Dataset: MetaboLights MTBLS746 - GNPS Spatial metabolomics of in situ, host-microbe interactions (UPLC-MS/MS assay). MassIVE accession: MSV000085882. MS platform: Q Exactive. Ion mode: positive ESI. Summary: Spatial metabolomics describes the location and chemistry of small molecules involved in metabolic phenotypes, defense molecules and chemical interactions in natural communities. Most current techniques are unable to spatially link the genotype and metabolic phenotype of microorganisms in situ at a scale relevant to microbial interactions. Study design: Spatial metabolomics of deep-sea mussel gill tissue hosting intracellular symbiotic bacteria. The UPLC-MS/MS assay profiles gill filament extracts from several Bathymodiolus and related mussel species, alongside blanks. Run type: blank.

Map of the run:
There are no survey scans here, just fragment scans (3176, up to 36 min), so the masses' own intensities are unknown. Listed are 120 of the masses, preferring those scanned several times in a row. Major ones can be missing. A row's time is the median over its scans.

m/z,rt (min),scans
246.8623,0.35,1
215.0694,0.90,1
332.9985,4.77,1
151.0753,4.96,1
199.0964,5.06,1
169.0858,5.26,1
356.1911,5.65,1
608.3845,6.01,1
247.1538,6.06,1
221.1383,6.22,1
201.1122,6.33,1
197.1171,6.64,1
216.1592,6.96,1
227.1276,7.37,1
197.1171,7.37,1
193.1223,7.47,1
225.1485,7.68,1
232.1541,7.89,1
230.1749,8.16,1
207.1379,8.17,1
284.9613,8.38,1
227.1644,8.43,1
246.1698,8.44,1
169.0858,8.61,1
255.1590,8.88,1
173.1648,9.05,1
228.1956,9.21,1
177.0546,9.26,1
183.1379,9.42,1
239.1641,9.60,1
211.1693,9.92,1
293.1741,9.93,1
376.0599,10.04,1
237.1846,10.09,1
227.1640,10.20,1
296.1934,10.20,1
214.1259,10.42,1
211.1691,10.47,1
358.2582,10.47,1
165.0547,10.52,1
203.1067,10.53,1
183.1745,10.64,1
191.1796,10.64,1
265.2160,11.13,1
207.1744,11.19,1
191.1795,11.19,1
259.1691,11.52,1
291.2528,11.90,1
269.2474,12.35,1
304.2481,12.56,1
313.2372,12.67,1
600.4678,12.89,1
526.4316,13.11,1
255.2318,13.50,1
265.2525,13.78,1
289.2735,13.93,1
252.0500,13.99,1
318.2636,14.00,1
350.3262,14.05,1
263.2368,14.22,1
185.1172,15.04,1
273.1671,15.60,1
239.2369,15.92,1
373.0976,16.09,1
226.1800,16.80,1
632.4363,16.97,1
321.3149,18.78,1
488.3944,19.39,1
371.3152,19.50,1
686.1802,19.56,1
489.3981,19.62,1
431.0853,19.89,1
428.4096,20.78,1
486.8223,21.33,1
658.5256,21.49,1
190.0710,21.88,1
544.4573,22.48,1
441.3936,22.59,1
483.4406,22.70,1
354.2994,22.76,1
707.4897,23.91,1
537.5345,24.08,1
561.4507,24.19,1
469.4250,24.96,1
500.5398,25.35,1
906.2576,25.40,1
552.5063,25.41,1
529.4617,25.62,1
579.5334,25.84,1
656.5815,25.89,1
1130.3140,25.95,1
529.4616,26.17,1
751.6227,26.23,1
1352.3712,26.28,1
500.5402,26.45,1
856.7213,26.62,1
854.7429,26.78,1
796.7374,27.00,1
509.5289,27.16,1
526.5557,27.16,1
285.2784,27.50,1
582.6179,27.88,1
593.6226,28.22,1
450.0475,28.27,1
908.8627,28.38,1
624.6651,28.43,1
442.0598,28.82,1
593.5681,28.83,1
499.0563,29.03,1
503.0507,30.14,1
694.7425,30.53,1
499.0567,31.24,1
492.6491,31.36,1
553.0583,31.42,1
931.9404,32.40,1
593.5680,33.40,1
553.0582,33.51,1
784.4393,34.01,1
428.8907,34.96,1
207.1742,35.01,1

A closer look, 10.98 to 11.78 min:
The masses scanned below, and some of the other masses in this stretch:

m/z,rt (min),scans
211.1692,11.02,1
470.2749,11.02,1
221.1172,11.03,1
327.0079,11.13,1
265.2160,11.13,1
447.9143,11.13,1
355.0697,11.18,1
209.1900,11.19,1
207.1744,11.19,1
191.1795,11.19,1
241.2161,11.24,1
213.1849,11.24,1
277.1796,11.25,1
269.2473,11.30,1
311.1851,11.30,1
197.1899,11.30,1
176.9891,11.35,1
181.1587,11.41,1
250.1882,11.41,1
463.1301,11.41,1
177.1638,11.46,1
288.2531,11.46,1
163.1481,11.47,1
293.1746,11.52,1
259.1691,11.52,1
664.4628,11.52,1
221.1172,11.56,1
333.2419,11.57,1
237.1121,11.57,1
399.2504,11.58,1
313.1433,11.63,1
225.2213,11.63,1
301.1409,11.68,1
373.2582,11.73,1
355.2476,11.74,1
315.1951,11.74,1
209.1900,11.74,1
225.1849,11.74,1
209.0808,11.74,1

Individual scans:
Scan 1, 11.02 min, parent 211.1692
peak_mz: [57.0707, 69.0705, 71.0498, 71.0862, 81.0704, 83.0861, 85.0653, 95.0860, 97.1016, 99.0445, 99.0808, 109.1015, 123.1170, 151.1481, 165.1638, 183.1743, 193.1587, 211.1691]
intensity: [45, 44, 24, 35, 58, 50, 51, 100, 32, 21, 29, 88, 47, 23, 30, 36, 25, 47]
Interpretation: Composition C13H23O2+; not identified further.
Fragment ions:
  57.0707 = C4H9+
  69.0705 = C5H9+
  71.0498 = C4H7O+
  71.0862 = C5H11+
  81.0704 = C6H9+
  83.0861 = C6H11+
  85.0653 = C5H9O+
  95.0860 = C7H11+
  97.1016 = C7H13+
  99.0445 = C5H7O2+
  99.0808 = C6H11O+
  109.1015 = C8H13+
  123.1170 = C9H15+
  151.1481 = C11H19+
  165.1638 = C12H21+
  183.1743 = C12H23O+
  193.1587 = C13H21O+
  211.1691 = C13H23O2+ (precursor)

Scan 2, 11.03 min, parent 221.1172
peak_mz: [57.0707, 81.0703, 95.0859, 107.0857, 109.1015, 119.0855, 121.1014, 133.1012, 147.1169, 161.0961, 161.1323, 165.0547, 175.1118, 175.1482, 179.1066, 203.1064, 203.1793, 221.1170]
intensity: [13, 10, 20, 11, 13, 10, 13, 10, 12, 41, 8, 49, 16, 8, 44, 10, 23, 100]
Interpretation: Composition C13H17O3+; not identified further.
Fragment ions:
  57.0707 = C4H9+
  81.0703 = C6H9+
  95.0859 = C7H11+
  107.0857 = C8H11+
  109.1015 = C8H13+
  119.0855 = C9H11+
  121.1014 = C9H13+
  133.1012 = C10H13+
  147.1169 = C11H15+
  161.0961 = C11H13O+
  165.0547 = C9H9O3+
  175.1118 = C12H15O+
  179.1066 = C11H15O2+
  203.1064 = C13H15O2+
  221.1170 = C13H17O3+ (precursor)

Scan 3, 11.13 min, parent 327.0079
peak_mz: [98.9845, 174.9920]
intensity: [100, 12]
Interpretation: Ion formula probably C9H19Cl3O4P+.

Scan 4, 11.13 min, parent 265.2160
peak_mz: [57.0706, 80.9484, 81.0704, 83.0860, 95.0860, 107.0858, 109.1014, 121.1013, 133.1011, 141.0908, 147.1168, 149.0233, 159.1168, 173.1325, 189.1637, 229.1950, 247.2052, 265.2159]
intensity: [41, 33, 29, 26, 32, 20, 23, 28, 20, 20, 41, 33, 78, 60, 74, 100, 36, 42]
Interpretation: Composition C17H29O2+; not identified further.
Fragment ions:
  57.0706 = C4H9+
  81.0704 = C6H9+
  83.0860 = C6H11+
  95.0860 = C7H11+
  107.0858 = C8H11+
  109.1014 = C8H13+
  121.1013 = C9H13+
  133.1011 = C10H13+
  141.0908 = C8H13O2+
  147.1168 = C11H15+
  189.1637 = C14H21+
  229.1950 = C17H25+
  247.2052 = C17H27O+
  265.2159 = C17H29O2+ (precursor)

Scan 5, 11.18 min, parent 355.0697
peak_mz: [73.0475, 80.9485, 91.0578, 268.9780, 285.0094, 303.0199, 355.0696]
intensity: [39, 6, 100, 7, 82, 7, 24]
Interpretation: Likely siloxane background ion.

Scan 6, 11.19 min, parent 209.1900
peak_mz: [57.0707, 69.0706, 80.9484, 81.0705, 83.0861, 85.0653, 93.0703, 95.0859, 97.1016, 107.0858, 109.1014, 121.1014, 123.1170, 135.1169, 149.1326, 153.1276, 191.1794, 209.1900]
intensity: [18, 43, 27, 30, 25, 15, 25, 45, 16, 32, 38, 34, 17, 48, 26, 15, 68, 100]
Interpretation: Composition C14H25O+; not identified further. Likely class: Fatty Acyls.
Fragment ions:
  57.0707 = C4H9+
  69.0706 = C5H9+
  81.0705 = C6H9+
  83.0861 = C6H11+
  85.0653 = C5H9O+
  93.0703 = C7H9+
  95.0859 = C7H11+
  97.1016 = C7H13+
  107.0858 = C8H11+
  109.1014 = C8H13+
  121.1014 = C9H13+
  123.1170 = C9H15+
  135.1169 = C10H15+
  149.1326 = C11H17+
  153.1276 = C10H17O+
  191.1794 = C14H23+
  209.1900 = C14H25O+ (precursor)

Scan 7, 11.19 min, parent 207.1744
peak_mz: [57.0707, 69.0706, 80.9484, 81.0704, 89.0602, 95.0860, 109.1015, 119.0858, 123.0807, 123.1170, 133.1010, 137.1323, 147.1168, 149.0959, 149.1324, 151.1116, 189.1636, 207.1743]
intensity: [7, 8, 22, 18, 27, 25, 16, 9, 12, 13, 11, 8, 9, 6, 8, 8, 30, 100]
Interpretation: Composition C14H23O+; not identified further.
Fragment ions:
  57.0707 = C4H9+
  69.0706 = C5H9+
  81.0704 = C6H9+
  95.0860 = C7H11+
  109.1015 = C8H13+
  119.0858 = C9H11+
  123.0807 = C8H11O+
  123.1170 = C9H15+
  133.1010 = C10H13+
  137.1323 = C10H17+
  147.1168 = C11H15+
  149.0959 = C10H13O+
  149.1324 = C11H17+
  151.1116 = C10H15O+
  189.1636 = C14H21+
  207.1743 = C14H23O+ (precursor)

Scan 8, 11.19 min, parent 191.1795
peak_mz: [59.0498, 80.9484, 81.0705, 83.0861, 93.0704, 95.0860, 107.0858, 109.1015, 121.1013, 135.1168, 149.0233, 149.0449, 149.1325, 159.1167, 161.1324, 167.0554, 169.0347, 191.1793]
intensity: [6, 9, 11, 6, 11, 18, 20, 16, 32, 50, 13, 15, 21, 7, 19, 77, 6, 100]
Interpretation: Composition C14H23+; not identified further.
Fragment ions:
  81.0705 = C6H9+
  83.0861 = C6H11+
  93.0704 = C7H9+
  95.0860 = C7H11+
  107.0858 = C8H11+
  109.1015 = C8H13+
  121.1013 = C9H13+
  135.1168 = C10H15+
  149.1325 = C11H17+
  161.1324 = C12H17+
  191.1793 = C14H23+ (precursor)
Chance of each structure for C14H24O [M+H-H2O]+:
  C=C(C)CC1(O)C2(C)CCC(C2)C1(C)C, p=7%
  2-methyl-4-(2,6,6-trimethylcyclohexen-1-yl)but-3-en-2-ol, CC1=C(C=CC(C)(C)O)C(C)(C)CCC1, p=4%
  none of these, p=89%

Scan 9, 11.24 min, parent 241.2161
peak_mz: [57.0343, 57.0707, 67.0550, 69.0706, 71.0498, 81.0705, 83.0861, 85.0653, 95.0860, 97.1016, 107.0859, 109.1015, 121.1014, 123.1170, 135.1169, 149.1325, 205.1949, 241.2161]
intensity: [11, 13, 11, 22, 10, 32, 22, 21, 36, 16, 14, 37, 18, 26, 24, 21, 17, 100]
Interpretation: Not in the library, but it fragments like FA 18:1 offset by -42.0470 = -C3H6. Ion C15H29O2+, neutral C15H28O2. Likely change: C3H6 fewer (shorter chain).
Fragment ions:
  57.0343 = C3H5O+
  57.0707 = C4H9+
  67.0550 = C5H7+
  69.0706 = C5H9+
  71.0498 = C4H7O+
  81.0705 = C6H9+
  83.0861 = C6H11+
  85.0653 = C5H9O+
  95.0860 = C7H11+
  97.1016 = C7H13+
  107.0859 = C8H11+
  109.1015 = C8H13+
  121.1014 = C9H13+
  123.1170 = C9H15+
  205.1949 = C15H25+
  241.2161 = C15H29O2+ (precursor)

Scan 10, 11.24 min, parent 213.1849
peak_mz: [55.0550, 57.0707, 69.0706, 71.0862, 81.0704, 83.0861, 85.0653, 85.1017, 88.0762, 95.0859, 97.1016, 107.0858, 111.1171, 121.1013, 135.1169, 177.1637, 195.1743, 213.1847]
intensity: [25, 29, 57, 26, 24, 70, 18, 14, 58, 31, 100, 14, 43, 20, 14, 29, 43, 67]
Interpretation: Composition C13H25O2+; not identified further.
Fragment ions:
  55.0550 = C4H7+
  57.0707 = C4H9+
  69.0706 = C5H9+
  71.0862 = C5H11+
  81.0704 = C6H9+
  83.0861 = C6H11+
  85.0653 = C5H9O+
  85.1017 = C6H13+
  95.0859 = C7H11+
  97.1016 = C7H13+
  107.0858 = C8H11+
  111.1171 = C8H15+
  135.1169 = C10H15+
  177.1637 = C13H21+
  195.1743 = C13H23O+
  213.1847 = C13H25O2+ (precursor)

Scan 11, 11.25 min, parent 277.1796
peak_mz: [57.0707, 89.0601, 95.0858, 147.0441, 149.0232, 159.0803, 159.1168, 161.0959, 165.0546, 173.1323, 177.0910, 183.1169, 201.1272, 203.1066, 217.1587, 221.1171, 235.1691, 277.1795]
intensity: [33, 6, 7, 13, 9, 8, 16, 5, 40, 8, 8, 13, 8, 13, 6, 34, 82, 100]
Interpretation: Composition C17H25O3+; not identified further.
Fragment ions:
  57.0707 = C4H9+
  95.0858 = C7H11+
  147.0441 = C9H7O2+
  149.0232 = C8H5O3+
  159.0803 = C11H11O+
  159.1168 = C12H15+
  161.0959 = C11H13O+
  165.0546 = C9H9O3+
  173.1323 = C13H17+
  177.0910 = C11H13O2+
  183.1169 = C14H15+
  201.1272 = C14H17O+
  203.1066 = C13H15O2+
  217.1587 = C15H21O+
  221.1171 = C13H17O3+
  235.1691 = C15H23O2+
  277.1795 = C17H25O3+ (precursor)

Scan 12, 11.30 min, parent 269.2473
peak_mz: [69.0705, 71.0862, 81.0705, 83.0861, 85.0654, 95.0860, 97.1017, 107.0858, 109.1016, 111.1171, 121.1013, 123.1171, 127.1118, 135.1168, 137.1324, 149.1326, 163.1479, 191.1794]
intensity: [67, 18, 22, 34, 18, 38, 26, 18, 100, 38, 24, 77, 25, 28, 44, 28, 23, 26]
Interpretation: C17H33O2+; most likely C17H32O2 as [M+H]+. No structure assigned.
Fragment ions:
  69.0705 = C5H9+
  71.0862 = C5H11+
  81.0705 = C6H9+
  83.0861 = C6H11+
  85.0654 = C5H9O+
  95.0860 = C7H11+
  97.1017 = C7H13+
  107.0858 = C8H11+
  109.1016 = C8H13+
  111.1171 = C8H15+
  121.1013 = C9H13+
  123.1171 = C9H15+
  127.1118 = C8H15O+
  135.1168 = C10H15+
  137.1324 = C10H17+
  191.1794 = C14H23+
Chance of each structure for C17H32O2 [M+H]+:
  CC(O)CC1C(C)(O)CCC2C(C)(C)CCCC21C, p=16%
  none of these, p=84%

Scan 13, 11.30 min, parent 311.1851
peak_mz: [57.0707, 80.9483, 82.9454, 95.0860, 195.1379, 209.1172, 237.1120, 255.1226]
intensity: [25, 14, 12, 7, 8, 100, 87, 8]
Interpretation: Ion formula probably C17H27O5+. This spectrum alone may not be enough to confirm it.
Fragment ions:
  57.0707 = C4H9+
  95.0860 = C7H11+
  195.1379 = C12H19O2+
  209.1172 = C12H17O3+
  237.1120 = C13H17O4+
  255.1226 = C13H19O5+

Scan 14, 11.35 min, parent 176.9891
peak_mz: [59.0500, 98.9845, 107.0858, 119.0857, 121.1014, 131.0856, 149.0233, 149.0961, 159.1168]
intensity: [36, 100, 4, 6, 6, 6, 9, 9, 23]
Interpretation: Unassigned.

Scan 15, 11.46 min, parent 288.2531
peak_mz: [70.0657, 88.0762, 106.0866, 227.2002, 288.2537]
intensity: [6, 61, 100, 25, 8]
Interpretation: Level 2: Lauryl diethanolamide | C16H33NO3 | [M+H]+ | C(O)CN(CCO)C(=O)CCCCCCCCCCC The spectrum does not place double bonds or branches. Belongs to Lipids and lipid-like molecules / Fatty Acyls.
Fragment ions:
  70.0657 = C4H8N+
  88.0762 = C4H10NO+
  106.0866 = C4H12NO2+
  227.2002 = C14H27O2+
  288.2537 = C16H34NO3+ (precursor)

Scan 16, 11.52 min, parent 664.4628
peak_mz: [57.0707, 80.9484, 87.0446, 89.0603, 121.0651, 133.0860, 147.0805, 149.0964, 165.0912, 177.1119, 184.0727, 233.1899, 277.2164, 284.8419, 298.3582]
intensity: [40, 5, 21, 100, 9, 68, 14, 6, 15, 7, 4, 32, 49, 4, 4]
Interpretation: C34H66NO11+; most likely C34H62O11 as [M+NH4]+. No structure assigned.
Fragment ions:
  57.0707 = C4H9+
  87.0446 = C4H7O2+
  89.0603 = C4H9O2+
  121.0651 = C8H9O+
  133.0860 = C6H13O3+
  147.0805 = C10H11O+
  149.0964 = C10H13O+
  165.0912 = C10H13O2+
  177.1119 = C8H17O4+
  233.1899 = C16H25O+
  277.2164 = C18H29O2+
Chance of each structure for C34H62O11 [M+NH4]+:
  Oxtoxynol-10, CC(C)(C)CC(C)(C)c1ccc(OCCOCCOCCOCCOCCOCCOCCOCCOCCOCCO)cc1, p=48%
  CCCCCCCCc1ccc(OCCOCCOCCOCCOCCOCCOCCOCCOCCOCCO)cc1, p=10%
  none of these, p=42%

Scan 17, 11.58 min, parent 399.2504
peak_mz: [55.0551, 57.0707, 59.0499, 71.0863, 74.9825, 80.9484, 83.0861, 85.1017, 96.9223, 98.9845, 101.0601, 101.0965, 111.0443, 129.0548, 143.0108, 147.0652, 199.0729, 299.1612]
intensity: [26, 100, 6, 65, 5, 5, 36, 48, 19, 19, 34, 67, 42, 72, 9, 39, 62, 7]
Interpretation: [M+H]+ of C18H39O7P, probably Tri(butoxyethyl)phosphate, CCCCOCCOP(=O)(OCCOCCCC)OCCOCCCC. Likely class: Organic phosphoric acids and derivatives. This scan alone may not settle the call.
Fragment ions:
  55.0551 = C4H7+
  57.0707 = C4H9+ from *CCCC
  59.0499 = C3H7O+
  71.0863 = C5H11+
  83.0861 = C6H11+
  85.1017 = C6H13+
  98.9845 = H4O4P+
  101.0601 = C5H9O2+
  101.0965 = C6H13O+ from *CCOCCCC
  111.0443 = C6H7O2+
  129.0548 = C6H9O3+
  143.0108 = C2H8O5P+
  147.0652 = C6H11O4+
  199.0729 = C6H16O5P+
Chance of each structure for C18H39O7P [M+H]+:
  Tri(butoxyethyl)phosphate, CCCCOCCOP(=O)(OCCOCCCC)OCCOCCCC, p=85%
  none of these, p=15%

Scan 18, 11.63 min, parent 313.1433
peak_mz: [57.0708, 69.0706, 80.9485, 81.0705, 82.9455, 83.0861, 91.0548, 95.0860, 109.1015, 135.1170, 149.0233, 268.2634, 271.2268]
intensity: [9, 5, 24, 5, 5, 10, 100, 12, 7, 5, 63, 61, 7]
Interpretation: Likely Benzyl butyl phthalate, CCCCOC(=O)c1ccccc1C(=O)OCc1ccccc1 or a close isomer (C19H20O4, [M+H]+). Likely class: Benzene and substituted derivatives.
Fragment ions:
  57.0708 = C4H9+
  69.0706 = C5H9+
  81.0705 = C6H9+
  83.0861 = C6H11+
  91.0548 = C7H7+
  95.0860 = C7H11+
  109.1015 = C8H13+
  135.1170 = C10H15+
  149.0233 = C8H5O3+

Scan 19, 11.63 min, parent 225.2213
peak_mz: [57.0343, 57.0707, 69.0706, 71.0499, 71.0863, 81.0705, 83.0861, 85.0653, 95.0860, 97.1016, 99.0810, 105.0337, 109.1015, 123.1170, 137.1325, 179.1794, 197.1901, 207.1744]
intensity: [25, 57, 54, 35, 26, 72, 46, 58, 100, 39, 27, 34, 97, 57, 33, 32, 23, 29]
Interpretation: Composition C15H29O+; not identified further.
Fragment ions:
  57.0343 = C3H5O+
  57.0707 = C4H9+
  69.0706 = C5H9+
  71.0499 = C4H7O+
  71.0863 = C5H11+
  81.0705 = C6H9+
  83.0861 = C6H11+
  85.0653 = C5H9O+
  95.0860 = C7H11+
  97.1016 = C7H13+
  99.0810 = C6H11O+
  109.1015 = C8H13+
  123.1170 = C9H15+
  137.1325 = C10H17+
  179.1794 = C13H23+
  197.1901 = C13H25O+

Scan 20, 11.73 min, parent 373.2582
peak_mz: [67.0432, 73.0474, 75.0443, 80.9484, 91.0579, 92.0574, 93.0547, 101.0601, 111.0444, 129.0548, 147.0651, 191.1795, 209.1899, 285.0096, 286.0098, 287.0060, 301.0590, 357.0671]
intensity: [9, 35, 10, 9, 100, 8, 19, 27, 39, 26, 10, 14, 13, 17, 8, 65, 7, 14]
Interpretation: Small ions: 129.0548 C6H9O3+, 111.0444 C6H7O2+, 101.0601 C5H9O2+, 93.0547 C3H9O3+, 75.0443 C3H7O2+.

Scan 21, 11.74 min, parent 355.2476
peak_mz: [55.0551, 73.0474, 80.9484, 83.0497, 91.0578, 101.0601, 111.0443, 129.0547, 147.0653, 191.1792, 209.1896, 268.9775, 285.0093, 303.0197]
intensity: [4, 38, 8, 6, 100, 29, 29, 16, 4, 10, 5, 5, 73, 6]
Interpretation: Likely siloxane background ion.

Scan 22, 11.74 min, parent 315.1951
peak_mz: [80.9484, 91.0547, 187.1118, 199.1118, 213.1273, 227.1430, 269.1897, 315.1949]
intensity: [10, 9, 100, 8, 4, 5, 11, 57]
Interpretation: [M+H]+, C20H26O3, CC(C)c1ccc2c(c1)C(=O)CC1C(C)(C(=O)O)CCCC21C, 1,4a-dimethyl-9-oxo-7-propan-2-yl-3,4,10,10a-tetrahydro-2H-phenanthrene-1-carboxylic acid [level 2]. Class: Lipids and lipid-like molecules / Prenol lipids.
Fragment ions:
  187.1118 = C13H15O+
  199.1118 = C14H15O+
  213.1273 = C15H17O+
  227.1430 = C16H19O+
  269.1897 = C19H25O+
  315.1949 = C20H27O3+ (precursor)

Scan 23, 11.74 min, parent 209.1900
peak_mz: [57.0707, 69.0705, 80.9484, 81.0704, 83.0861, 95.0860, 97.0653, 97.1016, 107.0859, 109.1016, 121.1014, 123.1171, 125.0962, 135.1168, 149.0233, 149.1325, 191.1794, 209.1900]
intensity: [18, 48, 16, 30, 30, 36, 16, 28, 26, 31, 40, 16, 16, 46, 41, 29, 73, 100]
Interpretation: Composition C14H25O+; not identified further. Likely class: Fatty Acyls.
Fragment ions:
  57.0707 = C4H9+
  69.0705 = C5H9+
  81.0704 = C6H9+
  83.0861 = C6H11+
  95.0860 = C7H11+
  97.0653 = C6H9O+
  97.1016 = C7H13+
  107.0859 = C8H11+
  109.1016 = C8H13+
  121.1014 = C9H13+
  123.1171 = C9H15+
  125.0962 = C8H13O+
  135.1168 = C10H15+
  149.1325 = C11H17+
  191.1794 = C14H23+
  209.1900 = C14H25O+ (precursor)

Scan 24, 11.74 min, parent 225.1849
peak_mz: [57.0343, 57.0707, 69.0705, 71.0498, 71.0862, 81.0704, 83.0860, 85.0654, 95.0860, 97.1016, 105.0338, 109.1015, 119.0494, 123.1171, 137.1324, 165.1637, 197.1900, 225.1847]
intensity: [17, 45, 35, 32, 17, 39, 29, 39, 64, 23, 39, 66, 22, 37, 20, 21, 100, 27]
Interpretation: Composition C14H25O2+; not identified further. Likely class: Fatty Acyls.
Fragment ions:
  57.0343 = C3H5O+
  57.0707 = C4H9+
  69.0705 = C5H9+
  71.0498 = C4H7O+
  71.0862 = C5H11+
  81.0704 = C6H9+
  83.0860 = C6H11+
  85.0654 = C5H9O+
  95.0860 = C7H11+
  97.1016 = C7H13+
  109.1015 = C8H13+
  123.1171 = C9H15+
  137.1324 = C10H17+
  165.1637 = C12H21+
  197.1900 = C13H25O+
  225.1847 = C14H25O2+ (precursor)

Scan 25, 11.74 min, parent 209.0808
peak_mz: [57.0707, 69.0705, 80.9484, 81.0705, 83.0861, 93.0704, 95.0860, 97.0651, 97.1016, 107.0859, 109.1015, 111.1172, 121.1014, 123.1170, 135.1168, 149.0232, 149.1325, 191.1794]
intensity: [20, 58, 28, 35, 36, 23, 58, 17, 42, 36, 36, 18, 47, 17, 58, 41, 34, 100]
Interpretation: C11H13O4+; most likely C11H12O4 as [M+H]+. No structure assigned.
Fragment ions:
  57.0707 = C4H9+
  69.0705 = C5H9+
  81.0705 = C6H9+
  93.0704 = C7H9+
  95.0860 = C7H11+
  97.0651 = C6H9O+
  107.0859 = C8H11+
  109.1015 = C8H13+
  121.1014 = C9H13+
  149.0232 = C8H5O3+

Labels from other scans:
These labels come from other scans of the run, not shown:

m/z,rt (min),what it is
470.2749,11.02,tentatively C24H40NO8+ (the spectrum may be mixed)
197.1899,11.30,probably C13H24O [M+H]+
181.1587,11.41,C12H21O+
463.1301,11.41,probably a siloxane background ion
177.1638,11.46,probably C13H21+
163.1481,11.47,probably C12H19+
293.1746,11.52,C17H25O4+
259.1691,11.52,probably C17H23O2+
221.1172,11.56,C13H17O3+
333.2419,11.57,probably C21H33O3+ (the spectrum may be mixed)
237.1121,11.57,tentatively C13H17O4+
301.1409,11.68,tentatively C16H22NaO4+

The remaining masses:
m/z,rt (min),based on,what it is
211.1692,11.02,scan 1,C13H23O2+
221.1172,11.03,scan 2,C13H17O3+
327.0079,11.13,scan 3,tentatively C9H19Cl3O4P+
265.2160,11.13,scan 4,C17H29O2+
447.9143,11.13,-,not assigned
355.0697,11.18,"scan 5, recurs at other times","probably a siloxane background ion (perhaps background, or a peak's tail)"
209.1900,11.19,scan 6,C14H25O+
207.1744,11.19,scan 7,C14H23O+
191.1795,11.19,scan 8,C14H23+
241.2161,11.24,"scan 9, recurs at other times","C15H29O2+ (perhaps background, or a peak's tail)"
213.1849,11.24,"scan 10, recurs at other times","C13H25O2+ (perhaps background, or a peak's tail)"
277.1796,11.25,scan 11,C17H25O3+
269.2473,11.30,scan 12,probably C17H32O2 [M+H]+
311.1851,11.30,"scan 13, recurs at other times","tentatively C17H27O5+ (perhaps background, or a peak's tail)"
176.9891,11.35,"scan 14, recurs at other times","not assigned (perhaps background, or a peak's tail)"
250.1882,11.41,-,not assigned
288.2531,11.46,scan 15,"putatively Lauryl diethanolamide or an isomer, C16H33NO3 [M+H]+, usually a lab contaminant"
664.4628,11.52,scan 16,probably C34H62O11 [M+NH4]+
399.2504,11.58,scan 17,"likely Tri(butoxyethyl)phosphate, C18H39O7P [M+H]+, usually a lab contaminant"
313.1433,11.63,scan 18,"likely Benzyl butyl phthalate or an isomer, C19H20O4 [M+H]+, usually a lab contaminant"
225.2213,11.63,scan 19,C15H29O+
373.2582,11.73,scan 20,not assigned
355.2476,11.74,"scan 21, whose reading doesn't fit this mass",not assigned
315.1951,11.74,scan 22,"putatively 1,4a-dimethyl-9-oxo-7-propan-2-yl-3,4,10,10a-tetrahydro-2H-phenanthrene-1-carboxylic acid, C20H26O3 [M+H]+"
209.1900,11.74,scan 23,C14H25O+
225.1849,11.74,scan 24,C14H25O2+
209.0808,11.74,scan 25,probably C11H12O4 [M+H]+